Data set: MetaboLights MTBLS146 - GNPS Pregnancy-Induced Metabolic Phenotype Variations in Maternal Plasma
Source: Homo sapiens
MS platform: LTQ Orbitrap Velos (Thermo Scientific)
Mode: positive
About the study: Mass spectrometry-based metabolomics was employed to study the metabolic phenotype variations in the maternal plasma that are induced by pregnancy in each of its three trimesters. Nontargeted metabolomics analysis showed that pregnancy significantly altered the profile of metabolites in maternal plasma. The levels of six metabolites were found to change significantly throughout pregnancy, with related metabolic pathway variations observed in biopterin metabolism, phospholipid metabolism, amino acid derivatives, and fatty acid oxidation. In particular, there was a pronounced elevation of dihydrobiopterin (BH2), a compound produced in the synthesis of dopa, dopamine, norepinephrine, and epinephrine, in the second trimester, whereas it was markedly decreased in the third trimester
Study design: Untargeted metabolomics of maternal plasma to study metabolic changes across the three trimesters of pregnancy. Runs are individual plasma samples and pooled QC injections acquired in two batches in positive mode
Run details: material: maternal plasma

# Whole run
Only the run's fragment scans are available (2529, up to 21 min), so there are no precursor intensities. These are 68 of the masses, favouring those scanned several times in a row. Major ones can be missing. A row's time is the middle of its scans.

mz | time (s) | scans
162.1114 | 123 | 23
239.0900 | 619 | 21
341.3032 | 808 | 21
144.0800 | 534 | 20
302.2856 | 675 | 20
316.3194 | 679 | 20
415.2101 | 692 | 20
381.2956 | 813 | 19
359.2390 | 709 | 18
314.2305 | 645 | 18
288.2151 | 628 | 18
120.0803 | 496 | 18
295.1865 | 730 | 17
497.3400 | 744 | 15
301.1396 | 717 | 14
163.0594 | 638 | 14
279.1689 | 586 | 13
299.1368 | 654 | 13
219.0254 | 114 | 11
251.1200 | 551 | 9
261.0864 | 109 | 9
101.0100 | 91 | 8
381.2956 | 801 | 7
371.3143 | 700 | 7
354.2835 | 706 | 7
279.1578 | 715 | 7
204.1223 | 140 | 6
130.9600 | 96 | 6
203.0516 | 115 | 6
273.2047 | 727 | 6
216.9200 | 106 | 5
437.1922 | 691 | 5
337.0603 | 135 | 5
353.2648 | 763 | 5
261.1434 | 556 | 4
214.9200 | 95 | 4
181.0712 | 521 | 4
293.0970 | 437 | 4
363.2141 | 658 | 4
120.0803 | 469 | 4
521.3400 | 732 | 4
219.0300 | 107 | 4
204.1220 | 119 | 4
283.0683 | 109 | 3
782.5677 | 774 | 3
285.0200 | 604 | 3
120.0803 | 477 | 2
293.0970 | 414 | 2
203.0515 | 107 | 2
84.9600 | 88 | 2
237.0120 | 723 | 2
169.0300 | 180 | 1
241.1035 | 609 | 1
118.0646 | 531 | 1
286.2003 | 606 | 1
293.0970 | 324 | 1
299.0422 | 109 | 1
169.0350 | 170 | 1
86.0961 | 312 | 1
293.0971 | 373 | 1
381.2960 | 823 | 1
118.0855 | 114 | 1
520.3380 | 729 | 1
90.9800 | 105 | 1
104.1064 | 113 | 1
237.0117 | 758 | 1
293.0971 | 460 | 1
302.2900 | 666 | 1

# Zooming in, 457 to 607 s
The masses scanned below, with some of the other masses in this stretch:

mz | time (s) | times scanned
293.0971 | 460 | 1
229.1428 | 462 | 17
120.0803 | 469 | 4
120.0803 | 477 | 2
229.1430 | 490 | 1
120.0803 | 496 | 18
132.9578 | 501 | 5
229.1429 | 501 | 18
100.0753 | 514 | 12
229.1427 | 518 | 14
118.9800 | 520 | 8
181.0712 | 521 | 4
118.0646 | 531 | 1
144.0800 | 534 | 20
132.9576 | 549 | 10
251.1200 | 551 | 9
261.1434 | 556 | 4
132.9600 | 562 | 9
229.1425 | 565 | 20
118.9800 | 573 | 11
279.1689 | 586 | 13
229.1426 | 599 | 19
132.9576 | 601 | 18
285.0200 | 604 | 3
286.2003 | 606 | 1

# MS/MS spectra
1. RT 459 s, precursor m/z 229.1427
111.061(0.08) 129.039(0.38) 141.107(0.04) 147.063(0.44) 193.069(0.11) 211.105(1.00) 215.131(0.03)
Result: Ion formula C12H21O4+; adduct and structure open. A better scan would help confirm this. Some main peaks are unassigned, so the spectrum may be mixed.

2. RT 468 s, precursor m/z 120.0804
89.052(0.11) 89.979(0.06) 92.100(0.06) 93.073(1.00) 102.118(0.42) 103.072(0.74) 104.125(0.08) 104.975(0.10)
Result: Tentative composition C8H10N+. A better scan would help confirm this. Some main peaks are unassigned, so the spectrum may be mixed.

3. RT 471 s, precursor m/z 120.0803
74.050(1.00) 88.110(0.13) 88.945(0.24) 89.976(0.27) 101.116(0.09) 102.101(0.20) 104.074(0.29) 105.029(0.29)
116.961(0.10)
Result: Tentative composition C8H10N+. A better scan would help confirm this. Some main peaks are unassigned, so the spectrum may be mixed.

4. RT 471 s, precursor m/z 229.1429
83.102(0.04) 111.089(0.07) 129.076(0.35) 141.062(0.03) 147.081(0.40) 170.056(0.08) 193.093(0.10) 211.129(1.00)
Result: Tentative composition C12H21O4+. A better scan would help confirm this.

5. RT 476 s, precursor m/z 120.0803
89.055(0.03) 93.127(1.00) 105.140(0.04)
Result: Tentative composition C8H10N+. A better scan would help confirm this. Some main peaks are unassigned, so the spectrum may be mixed.

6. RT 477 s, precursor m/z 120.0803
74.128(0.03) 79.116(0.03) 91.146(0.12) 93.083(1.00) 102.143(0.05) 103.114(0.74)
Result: Tentative composition C8H10N+. A better scan would help confirm this. Some main peaks are unassigned, so the spectrum may be mixed.

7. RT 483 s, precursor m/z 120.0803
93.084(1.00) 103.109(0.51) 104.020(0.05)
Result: Tentative composition C8H10N+. A better scan would help confirm this. Some main peaks are unassigned, so the spectrum may be mixed.

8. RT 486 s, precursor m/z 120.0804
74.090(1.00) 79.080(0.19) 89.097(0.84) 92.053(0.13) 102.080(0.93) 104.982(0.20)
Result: Ion formula C8H10N+; adduct and structure open. A better scan would help confirm this. Some main peaks are unassigned, so the spectrum may be mixed.

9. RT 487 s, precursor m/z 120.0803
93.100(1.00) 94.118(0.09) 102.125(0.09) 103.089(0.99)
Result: Tentative composition C8H10N+. A better scan would help confirm this. Some main peaks are unassigned, so the spectrum may be mixed.

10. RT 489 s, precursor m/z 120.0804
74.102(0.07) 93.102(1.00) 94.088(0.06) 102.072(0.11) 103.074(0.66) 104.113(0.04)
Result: Tentative composition C8H10N+. A better scan would help confirm this. Some main peaks are unassigned, so the spectrum may be mixed.

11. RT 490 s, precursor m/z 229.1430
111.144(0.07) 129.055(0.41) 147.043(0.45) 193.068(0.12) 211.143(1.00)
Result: Tentative composition C12H21O4+. A better scan would help confirm this. Some main peaks are unassigned, so the spectrum may be mixed.

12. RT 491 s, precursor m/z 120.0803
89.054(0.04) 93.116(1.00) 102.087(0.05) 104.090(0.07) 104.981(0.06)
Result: Tentative composition C8H10N+. A better scan would help confirm this. Some main peaks are unassigned, so the spectrum may be mixed.

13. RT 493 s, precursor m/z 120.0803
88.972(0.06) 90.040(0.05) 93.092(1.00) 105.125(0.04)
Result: Tentative composition C8H10N+. A better scan would help confirm this. Some main peaks are unassigned, so the spectrum may be mixed.

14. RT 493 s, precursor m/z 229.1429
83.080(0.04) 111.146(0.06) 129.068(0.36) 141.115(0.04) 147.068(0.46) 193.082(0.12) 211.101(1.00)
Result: Tentative composition C12H21O4+. A better scan would help confirm this. Some main peaks are unassigned, so the spectrum may be mixed.

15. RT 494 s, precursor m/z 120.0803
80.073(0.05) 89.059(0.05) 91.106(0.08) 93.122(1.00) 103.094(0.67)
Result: Tentative composition C8H10N+. A better scan would help confirm this. Some main peaks are unassigned, so the spectrum may be mixed.

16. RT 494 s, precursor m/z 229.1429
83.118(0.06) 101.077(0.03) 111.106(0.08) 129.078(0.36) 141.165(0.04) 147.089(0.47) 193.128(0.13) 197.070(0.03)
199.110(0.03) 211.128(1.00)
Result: Tentative composition C12H21O4+. A better scan would help confirm this. Some main peaks are unassigned, so the spectrum may be mixed.

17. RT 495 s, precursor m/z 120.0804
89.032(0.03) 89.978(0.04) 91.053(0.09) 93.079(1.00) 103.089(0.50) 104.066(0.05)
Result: Tentative composition C8H10N+. A better scan would help confirm this. Some main peaks are unassigned, so the spectrum may be mixed.

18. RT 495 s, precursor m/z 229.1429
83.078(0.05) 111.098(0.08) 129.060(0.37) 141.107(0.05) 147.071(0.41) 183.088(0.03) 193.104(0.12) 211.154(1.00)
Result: Ion formula C12H21O4+; adduct and structure open. A better scan would help confirm this. Some main peaks are unassigned, so the spectrum may be mixed.

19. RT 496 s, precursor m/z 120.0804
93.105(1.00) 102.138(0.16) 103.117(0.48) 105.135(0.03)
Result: Tentative composition C8H10N+. A better scan would help confirm this. Some main peaks are unassigned, so the spectrum may be mixed.

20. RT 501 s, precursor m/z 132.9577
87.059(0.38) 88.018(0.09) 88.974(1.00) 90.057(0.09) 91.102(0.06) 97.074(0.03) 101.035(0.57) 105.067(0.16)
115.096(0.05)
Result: Likely inorganic or metal-containing ion. A better scan would help confirm this. Estimated probability 0.78.

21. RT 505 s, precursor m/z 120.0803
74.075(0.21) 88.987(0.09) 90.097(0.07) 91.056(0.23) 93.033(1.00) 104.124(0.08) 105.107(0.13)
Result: Tentative composition C8H10N+. A better scan would help confirm this. Some main peaks are unassigned, so the spectrum may be mixed.

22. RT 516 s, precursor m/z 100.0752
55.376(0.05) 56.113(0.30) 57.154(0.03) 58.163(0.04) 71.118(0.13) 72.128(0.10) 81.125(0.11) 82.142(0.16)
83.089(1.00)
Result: Tentative composition C5H10NO+. A better scan would help confirm this. Some main peaks are unassigned, so the spectrum may be mixed.

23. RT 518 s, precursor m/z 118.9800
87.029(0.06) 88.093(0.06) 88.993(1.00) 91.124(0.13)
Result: Likely inorganic or metal-containing ion. A better scan would help confirm this. Estimated probability 0.78.

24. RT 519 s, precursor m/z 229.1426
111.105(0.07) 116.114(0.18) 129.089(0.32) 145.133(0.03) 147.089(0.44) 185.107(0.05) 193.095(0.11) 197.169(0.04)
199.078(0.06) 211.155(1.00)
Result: Tentative composition C12H21O4+. A better scan would help confirm this. Some main peaks are unassigned, so the spectrum may be mixed.

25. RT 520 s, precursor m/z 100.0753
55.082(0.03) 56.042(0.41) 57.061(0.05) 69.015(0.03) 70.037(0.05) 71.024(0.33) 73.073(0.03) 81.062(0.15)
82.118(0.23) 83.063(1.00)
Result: Tentative composition C5H10NO+. A better scan would help confirm this. Some main peaks are unassigned, so the spectrum may be mixed.

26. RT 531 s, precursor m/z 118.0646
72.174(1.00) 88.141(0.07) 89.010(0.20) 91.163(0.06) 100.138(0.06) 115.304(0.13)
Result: Tentative composition C8H8N+. A better scan would help confirm this. Some main peaks are unassigned, so the spectrum may be mixed.

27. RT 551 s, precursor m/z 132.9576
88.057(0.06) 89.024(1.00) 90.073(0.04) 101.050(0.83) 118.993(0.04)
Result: Likely inorganic or metal-containing ion. A better scan would help confirm this. Estimated probability 0.67.

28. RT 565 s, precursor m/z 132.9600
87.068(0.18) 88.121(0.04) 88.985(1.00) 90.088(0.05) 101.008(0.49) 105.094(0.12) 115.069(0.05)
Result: Likely inorganic or metal-containing ion. A better scan would help confirm this. Estimated probability 0.78.

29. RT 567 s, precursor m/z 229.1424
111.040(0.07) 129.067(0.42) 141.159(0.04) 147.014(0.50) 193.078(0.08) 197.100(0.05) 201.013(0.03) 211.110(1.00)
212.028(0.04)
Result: Tentative composition C12H21O4+. A better scan would help confirm this. Some main peaks are unassigned, so the spectrum may be mixed.

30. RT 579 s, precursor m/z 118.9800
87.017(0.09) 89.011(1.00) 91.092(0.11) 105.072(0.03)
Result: Likely inorganic or metal-containing ion. A better scan would help confirm this. Estimated probability 0.78.

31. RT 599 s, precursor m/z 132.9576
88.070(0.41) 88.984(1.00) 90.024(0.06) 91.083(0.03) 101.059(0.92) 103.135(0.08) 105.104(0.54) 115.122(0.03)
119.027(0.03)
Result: Likely inorganic or metal-containing ion. A better scan would help confirm this. Estimated probability 0.62.

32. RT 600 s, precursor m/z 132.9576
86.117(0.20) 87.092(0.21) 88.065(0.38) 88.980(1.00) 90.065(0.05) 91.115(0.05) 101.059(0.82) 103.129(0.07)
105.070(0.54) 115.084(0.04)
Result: Likely inorganic or metal-containing ion. A better scan would help confirm this. Estimated probability 0.73.

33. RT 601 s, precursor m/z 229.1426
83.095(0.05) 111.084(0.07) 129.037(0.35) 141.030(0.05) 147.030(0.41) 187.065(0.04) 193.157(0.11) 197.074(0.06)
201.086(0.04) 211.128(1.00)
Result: Tentative composition C12H21O4+. A better scan would help confirm this.

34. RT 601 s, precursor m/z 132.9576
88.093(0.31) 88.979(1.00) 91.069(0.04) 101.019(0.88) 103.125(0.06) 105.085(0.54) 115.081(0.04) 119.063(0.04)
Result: Likely inorganic or metal-containing ion. A better scan would help confirm this. Estimated probability 0.75.

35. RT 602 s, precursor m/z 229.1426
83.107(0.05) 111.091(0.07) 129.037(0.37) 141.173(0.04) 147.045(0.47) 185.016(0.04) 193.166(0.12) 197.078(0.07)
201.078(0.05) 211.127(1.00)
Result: Tentative composition C12H21O4+. A better scan would help confirm this. Some main peaks are unassigned, so the spectrum may be mixed.

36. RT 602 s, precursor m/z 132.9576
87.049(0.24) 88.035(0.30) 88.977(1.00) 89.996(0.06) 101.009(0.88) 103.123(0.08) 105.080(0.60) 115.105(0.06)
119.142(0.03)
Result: Likely inorganic or metal-containing ion. A better scan would help confirm this. Estimated probability 0.74.

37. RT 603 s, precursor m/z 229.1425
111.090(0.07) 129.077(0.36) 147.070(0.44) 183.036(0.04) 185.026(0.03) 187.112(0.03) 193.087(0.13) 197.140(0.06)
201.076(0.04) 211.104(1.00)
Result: Ion formula C12H21O4+; adduct and structure open. A better scan would help confirm this. Some main peaks are unassigned, so the spectrum may be mixed.

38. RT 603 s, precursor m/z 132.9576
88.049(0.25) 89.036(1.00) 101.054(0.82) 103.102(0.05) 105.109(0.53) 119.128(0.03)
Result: Likely inorganic or metal-containing ion. A better scan would help confirm this. Estimated probability 0.71.

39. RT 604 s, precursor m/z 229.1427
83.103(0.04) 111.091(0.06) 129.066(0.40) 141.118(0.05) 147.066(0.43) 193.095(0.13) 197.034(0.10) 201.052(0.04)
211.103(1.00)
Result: Ion formula C12H21O4+; adduct and structure open. A better scan would help confirm this. Some main peaks are unassigned, so the spectrum may be mixed.

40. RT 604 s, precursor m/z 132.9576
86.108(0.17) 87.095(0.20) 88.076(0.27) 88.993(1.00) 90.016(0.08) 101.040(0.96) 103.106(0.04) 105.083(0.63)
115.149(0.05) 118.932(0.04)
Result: Likely inorganic or metal-containing ion. A better scan would help confirm this. Estimated probability 0.76.

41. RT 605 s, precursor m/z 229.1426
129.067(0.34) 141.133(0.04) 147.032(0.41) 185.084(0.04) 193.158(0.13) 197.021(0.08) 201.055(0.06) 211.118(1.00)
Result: Tentative composition C12H21O4+. A better scan would help confirm this. Some main peaks are unassigned, so the spectrum may be mixed.

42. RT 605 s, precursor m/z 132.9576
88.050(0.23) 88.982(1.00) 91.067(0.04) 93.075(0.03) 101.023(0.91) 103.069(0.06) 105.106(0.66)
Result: Likely inorganic or metal-containing ion. A better scan would help confirm this. Estimated probability 0.77.

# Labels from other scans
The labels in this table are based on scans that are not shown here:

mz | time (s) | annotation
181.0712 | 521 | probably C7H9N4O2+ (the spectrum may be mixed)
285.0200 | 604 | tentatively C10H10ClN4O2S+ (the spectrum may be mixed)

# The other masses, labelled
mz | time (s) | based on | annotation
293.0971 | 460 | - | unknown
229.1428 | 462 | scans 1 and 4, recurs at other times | probably C12H21O4+ (the spectrum may be mixed) (perhaps background, or a peak's tail)
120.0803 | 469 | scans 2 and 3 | tentatively C8H10N+ (the spectrum may be mixed)
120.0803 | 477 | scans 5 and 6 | tentatively C8H10N+ (the spectrum may be mixed)
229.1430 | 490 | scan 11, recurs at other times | tentatively C12H21O4+ (the spectrum may be mixed) (perhaps background, or a peak's tail)
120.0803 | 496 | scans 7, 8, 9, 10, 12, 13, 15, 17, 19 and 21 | tentatively C8H10N+ (the spectrum may be mixed)
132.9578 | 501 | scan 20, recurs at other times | probably an inorganic or metal-containing ion (perhaps background, or a peak's tail)
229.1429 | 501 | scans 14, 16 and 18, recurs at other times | tentatively C12H21O4+ (the spectrum may be mixed) (perhaps background, or a peak's tail)
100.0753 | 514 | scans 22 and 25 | tentatively C5H10NO+ (the spectrum may be mixed)
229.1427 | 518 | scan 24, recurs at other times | tentatively C12H21O4+ (the spectrum may be mixed) (perhaps background, or a peak's tail)
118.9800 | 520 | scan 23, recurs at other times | probably an inorganic or metal-containing ion (perhaps background, or a peak's tail)
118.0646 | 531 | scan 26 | tentatively C8H8N+ (the spectrum may be mixed)
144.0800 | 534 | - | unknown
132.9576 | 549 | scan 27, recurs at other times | probably an inorganic or metal-containing ion (perhaps background, or a peak's tail)
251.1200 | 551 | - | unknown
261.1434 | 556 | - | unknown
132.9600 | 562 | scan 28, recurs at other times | probably an inorganic or metal-containing ion (perhaps background, or a peak's tail)
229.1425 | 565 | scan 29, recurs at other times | tentatively C12H21O4+ (the spectrum may be mixed) (perhaps background, or a peak's tail)
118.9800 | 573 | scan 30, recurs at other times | probably an inorganic or metal-containing ion (perhaps background, or a peak's tail)
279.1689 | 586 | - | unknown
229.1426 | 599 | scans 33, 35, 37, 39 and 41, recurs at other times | tentatively C12H21O4+ (perhaps background, or a peak's tail)
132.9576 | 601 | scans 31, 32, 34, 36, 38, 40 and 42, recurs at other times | probably an inorganic or metal-containing ion (perhaps background, or a peak's tail)
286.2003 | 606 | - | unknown